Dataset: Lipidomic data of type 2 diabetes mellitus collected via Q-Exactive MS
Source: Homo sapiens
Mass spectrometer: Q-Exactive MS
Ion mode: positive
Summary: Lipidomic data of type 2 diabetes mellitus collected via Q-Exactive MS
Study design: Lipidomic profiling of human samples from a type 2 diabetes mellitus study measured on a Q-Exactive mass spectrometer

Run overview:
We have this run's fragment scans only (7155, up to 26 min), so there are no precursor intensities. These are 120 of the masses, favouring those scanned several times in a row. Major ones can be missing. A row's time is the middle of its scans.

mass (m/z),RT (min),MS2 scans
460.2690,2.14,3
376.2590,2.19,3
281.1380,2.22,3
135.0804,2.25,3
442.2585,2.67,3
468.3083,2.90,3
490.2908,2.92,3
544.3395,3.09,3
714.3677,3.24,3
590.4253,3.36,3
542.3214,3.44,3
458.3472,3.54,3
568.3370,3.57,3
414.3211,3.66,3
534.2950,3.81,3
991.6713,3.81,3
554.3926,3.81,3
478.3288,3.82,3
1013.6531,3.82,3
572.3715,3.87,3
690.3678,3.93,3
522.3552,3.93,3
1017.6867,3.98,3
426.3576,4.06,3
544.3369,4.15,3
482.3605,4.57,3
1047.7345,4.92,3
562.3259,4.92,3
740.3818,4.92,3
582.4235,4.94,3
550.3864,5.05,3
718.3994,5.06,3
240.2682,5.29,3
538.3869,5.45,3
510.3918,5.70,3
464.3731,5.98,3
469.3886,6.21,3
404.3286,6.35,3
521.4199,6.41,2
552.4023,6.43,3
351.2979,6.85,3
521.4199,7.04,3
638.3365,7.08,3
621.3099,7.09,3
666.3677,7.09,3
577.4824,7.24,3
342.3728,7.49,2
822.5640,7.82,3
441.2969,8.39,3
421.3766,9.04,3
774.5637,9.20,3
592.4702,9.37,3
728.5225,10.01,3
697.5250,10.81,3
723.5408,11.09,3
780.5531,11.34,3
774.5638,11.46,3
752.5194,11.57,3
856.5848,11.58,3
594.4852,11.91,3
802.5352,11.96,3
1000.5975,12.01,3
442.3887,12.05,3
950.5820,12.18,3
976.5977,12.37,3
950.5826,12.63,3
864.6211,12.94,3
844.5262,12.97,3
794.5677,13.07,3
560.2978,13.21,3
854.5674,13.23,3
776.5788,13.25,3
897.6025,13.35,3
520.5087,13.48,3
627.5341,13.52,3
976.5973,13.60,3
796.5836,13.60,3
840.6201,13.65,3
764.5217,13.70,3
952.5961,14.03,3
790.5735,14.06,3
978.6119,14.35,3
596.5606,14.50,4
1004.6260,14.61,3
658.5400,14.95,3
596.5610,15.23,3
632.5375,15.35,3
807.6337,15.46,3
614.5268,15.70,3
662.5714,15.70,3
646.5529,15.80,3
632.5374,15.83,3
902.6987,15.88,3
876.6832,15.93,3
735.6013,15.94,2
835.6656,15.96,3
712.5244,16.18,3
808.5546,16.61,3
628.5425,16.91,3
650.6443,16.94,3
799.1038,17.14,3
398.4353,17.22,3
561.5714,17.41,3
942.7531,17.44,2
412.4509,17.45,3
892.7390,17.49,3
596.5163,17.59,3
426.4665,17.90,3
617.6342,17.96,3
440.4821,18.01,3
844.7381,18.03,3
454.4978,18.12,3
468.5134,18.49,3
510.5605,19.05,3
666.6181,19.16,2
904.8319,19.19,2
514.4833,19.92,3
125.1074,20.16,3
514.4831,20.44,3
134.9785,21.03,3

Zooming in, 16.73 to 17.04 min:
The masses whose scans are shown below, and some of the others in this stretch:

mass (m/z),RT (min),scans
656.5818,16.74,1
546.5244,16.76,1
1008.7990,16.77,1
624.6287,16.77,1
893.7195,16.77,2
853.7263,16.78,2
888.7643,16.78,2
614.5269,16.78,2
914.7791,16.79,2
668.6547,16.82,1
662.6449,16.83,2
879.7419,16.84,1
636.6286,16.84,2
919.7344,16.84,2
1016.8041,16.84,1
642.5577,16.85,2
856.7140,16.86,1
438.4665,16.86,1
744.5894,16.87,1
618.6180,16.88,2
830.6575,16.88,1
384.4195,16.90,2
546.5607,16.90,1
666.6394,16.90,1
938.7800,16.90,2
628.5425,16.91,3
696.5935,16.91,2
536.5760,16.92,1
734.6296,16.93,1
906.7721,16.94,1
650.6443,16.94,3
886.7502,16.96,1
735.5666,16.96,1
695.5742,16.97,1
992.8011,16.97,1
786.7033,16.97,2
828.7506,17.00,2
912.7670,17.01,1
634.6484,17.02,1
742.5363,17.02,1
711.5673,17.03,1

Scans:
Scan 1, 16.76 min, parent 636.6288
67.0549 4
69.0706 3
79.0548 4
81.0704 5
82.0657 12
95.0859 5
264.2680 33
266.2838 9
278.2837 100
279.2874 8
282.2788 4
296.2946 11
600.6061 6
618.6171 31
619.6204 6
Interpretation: Fragments: 296.2946 C19H38NO+, 95.0859 C7H11+, 82.0657 C5H8N+, 81.0704 C6H9+, 67.0549 C5H7+. Lipid: Cer 41:1;O2 (C41H81NO3, [M+H]+).

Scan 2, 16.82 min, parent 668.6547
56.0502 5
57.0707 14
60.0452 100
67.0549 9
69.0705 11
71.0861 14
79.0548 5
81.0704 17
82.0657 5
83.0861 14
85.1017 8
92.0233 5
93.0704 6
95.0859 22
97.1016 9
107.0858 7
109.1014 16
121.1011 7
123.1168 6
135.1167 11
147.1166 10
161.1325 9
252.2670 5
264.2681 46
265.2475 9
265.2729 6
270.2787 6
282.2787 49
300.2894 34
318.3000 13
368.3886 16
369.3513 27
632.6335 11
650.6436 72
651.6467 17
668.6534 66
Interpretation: Likely the lipid Cer 42:0;O3 (C42H85NO4, [M+H]+).

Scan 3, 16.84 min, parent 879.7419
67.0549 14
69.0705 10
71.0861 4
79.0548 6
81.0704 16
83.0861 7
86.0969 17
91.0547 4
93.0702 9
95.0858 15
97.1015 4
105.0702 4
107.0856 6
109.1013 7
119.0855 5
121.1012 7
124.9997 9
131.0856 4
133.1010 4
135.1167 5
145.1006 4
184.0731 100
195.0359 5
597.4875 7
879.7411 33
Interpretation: By mass alone: 95.0858 C7H11+, 86.0969 C5H12N+, 81.0704 C6H9+, 69.0705 C5H9+, 67.0549 C5H7+.

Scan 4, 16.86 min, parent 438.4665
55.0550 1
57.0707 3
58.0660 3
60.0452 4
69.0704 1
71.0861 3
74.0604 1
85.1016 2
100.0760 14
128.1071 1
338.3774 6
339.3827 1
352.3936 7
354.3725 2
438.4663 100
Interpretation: Assigned product ions: 352.3936 C24H50N+, 100.0760 C5H10NO+, 60.0452 C2H6NO+. Ion C29H60NO+, likely [M+H]+ of C29H59NO; structure open. (p = 0.71)

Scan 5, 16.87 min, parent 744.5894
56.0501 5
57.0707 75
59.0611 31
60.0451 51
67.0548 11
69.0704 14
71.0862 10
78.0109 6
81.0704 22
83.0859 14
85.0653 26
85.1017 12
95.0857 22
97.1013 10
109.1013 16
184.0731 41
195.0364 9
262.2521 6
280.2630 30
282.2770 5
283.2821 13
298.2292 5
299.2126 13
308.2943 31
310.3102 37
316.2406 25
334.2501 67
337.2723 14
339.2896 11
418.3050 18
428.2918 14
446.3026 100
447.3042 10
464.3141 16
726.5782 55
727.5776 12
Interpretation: Best ion formula, uncertain: C42H83NO7P+. This spectrum alone may not be enough to confirm it. (p = 0.73)

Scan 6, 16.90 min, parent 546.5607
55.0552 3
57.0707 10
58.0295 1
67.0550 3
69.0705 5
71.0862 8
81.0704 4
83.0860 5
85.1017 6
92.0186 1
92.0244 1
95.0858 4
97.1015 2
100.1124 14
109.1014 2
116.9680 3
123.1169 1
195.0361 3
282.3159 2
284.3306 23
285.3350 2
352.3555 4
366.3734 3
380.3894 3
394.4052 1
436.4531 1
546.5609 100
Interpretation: Assigned product ions: 100.1124 C6H14N+, 57.0707 C4H9+. Ion C37H72NO+, likely [M+H]+ of C37H71NO; structure open. (p = 0.91)

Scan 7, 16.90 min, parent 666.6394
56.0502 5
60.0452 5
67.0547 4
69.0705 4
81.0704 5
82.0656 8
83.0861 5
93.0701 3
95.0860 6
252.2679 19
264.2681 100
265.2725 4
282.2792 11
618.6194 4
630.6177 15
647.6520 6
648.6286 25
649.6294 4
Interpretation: Fragments: 648.6286 C42H82NO3+, 282.2792 C18H36NO+, 95.0860 C7H11+, 82.0656 C5H8N+. Composition C42H84NO4+; not identified further.

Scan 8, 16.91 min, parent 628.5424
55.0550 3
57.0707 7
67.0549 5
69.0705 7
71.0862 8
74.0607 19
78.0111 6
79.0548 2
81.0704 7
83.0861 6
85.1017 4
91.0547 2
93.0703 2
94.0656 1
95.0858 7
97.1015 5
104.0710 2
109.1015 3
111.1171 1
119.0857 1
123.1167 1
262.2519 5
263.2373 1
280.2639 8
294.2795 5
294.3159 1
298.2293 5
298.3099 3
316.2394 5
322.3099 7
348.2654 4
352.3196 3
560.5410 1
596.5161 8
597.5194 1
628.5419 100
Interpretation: By mass alone: 95.0858 C7H11+, 81.0704 C6H9+, 74.0607 C3H8NO+, 71.0862 C5H11+, 69.0705 C5H9+.

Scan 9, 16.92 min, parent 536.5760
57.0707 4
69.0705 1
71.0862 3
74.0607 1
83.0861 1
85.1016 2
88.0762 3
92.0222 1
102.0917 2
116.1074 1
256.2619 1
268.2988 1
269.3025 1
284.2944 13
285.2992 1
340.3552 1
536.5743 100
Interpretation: By mass alone: 102.0917 C5H12NO+, 88.0762 C4H10NO+, 85.1016 C6H13+, 71.0862 C5H11+, 69.0705 C5H9+.

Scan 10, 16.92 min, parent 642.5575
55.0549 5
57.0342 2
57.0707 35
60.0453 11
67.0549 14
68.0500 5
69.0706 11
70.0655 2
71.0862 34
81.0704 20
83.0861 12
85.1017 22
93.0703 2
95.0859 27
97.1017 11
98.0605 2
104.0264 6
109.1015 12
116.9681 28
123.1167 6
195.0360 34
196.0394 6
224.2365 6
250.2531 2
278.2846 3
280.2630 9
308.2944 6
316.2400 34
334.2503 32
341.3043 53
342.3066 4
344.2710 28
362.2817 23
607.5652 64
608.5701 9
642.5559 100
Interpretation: By mass alone: 95.0859 C7H11+, 85.1017 C6H13+, 81.0704 C6H9+, 71.0862 C5H11+, 67.0549 C5H7+.

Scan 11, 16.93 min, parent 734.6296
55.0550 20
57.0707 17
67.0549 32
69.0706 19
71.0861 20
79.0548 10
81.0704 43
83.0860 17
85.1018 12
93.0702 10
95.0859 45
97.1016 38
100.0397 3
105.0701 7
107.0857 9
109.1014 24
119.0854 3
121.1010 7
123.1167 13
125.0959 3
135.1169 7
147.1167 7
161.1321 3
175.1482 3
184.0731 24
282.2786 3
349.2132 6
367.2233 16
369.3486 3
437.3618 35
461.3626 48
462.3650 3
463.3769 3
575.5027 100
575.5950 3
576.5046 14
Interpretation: Assigned ions: 461.3626 C29H49O4+, 97.1016 C7H13+, 95.0859 C7H11+, 81.0704 C6H9+. Level 3: TG 42:3 | C45H80O6 | [M+NH4]+.

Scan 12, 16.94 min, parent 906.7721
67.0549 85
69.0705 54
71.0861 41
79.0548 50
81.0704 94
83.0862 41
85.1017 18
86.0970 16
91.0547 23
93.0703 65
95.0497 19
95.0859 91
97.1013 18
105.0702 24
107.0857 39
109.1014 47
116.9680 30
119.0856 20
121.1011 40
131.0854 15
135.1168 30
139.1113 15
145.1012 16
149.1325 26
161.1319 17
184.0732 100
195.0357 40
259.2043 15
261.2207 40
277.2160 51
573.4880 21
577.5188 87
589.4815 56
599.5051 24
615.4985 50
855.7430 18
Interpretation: By mass alone: 95.0859 C7H11+, 93.0703 C7H9+, 81.0704 C6H9+, 69.0705 C5H9+, 67.0549 C5H7+.

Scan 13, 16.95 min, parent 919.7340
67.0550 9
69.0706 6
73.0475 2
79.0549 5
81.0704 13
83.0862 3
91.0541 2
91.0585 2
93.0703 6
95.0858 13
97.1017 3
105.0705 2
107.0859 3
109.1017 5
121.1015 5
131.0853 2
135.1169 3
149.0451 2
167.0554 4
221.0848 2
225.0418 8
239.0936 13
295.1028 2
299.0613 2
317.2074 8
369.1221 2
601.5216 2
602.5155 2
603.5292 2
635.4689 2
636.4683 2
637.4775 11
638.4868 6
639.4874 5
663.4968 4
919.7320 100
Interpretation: By mass alone: 109.1017 C8H13+, 95.0858 C7H11+, 93.0703 C7H9+, 81.0704 C6H9+, 79.0549 C6H7+.

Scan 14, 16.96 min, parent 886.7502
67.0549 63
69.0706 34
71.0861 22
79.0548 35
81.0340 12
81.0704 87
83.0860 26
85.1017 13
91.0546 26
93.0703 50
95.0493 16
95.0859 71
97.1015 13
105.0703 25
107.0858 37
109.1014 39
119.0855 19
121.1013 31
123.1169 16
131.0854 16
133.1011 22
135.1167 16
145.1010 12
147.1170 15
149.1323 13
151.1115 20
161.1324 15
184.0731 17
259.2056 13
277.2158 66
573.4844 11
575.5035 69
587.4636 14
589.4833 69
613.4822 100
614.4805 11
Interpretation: Assigned ions: 589.4833 C37H65O5+, 575.5035 C37H67O4+, 95.0859 C7H11+, 81.0704 C6H9+. Best ion formula, uncertain: C55H100NO7+. (p = 0.84) Class: Glycerolipids.

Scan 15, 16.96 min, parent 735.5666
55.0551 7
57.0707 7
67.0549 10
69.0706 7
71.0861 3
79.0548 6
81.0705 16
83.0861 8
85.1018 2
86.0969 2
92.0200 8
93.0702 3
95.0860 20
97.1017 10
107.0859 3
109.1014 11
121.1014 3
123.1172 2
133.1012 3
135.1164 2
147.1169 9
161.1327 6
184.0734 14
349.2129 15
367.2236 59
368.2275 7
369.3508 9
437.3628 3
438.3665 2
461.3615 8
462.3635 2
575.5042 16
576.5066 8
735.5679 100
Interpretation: By mass alone: 109.1014 C8H13+, 97.1017 C7H13+, 95.0860 C7H11+, 81.0705 C6H9+, 67.0549 C5H7+.

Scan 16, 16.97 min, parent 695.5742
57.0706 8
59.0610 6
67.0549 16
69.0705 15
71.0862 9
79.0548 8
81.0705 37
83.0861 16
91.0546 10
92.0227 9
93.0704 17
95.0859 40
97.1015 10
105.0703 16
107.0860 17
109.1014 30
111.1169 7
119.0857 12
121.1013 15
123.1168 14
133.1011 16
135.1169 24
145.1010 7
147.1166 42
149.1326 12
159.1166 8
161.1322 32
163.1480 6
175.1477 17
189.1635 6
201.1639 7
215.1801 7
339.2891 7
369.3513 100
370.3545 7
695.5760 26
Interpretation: By mass alone: 135.1169 C10H15+, 109.1014 C8H13+, 95.0859 C7H11+, 93.0704 C7H9+, 81.0705 C6H9+.

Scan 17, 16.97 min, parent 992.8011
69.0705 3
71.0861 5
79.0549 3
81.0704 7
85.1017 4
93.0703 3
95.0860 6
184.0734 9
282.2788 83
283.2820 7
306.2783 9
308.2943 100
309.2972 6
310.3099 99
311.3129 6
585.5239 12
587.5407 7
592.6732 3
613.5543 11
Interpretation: By mass alone: 95.0860 C7H11+, 81.0704 C6H9+, 71.0861 C5H11+.

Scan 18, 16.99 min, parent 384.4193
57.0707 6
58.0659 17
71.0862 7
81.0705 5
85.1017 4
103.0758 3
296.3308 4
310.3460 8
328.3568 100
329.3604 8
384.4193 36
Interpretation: Composition C25H54NO+; not identified further.

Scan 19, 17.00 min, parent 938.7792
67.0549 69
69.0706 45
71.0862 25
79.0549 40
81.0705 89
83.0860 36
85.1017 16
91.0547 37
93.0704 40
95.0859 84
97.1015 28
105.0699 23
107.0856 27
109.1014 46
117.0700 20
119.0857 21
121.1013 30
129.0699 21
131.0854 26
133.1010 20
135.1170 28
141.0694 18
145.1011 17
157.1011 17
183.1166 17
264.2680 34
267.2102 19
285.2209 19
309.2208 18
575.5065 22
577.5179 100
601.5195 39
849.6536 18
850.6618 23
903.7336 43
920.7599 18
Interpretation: Best ion formula, uncertain: C57H105NNaO7+. Another ion of the same compound would help confirm this. (p = 0.89)

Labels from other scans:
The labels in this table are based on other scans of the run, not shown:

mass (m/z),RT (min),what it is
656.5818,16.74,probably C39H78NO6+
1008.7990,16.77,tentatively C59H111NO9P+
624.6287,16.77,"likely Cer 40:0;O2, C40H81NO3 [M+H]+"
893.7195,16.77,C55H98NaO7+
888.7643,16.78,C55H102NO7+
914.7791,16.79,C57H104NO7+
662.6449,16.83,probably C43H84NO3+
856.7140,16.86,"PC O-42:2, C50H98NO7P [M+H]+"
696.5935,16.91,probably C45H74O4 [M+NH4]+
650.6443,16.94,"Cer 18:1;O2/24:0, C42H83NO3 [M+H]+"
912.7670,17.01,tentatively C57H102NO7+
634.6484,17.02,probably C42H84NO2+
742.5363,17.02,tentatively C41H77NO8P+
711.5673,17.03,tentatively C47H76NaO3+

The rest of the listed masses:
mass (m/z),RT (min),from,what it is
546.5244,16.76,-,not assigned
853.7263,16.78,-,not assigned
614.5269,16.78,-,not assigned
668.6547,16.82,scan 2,"likely Cer 42:0;O3, C42H85NO4 [M+H]+"
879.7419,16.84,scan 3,not assigned
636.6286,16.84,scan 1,"Cer 41:1;O2, C41H81NO3 [M+H]+"
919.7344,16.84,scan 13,not assigned
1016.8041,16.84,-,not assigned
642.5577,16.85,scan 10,not assigned
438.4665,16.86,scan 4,probably C29H59NO [M+H]+
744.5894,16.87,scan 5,tentatively C42H83NO7P+
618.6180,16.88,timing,probably [M+H-H2O]+ of the molecule that gives 636.6286 (Cer 41:1;O2)
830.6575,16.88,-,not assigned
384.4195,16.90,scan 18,probably C25H54NO+
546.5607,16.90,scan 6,probably C37H71NO [M+H]+
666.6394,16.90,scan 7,probably C42H84NO4+
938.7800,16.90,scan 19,tentatively C57H105NNaO7+
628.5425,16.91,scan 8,not assigned
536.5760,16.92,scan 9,not assigned
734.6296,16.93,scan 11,"TG 42:3, C45H80O6 [M+NH4]+"
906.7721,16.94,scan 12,not assigned
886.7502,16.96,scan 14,tentatively C55H100NO7+
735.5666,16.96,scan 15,not assigned
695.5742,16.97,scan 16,not assigned
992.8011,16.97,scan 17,not assigned
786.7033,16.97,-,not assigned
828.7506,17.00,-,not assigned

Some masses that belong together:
- At 16.84 min, 2 masses probably come from one molecule, Cer 41:1;O2 (C41H81NO3): 636.6286 [M+H]+ and 618.6180 [M+H-H2O]+.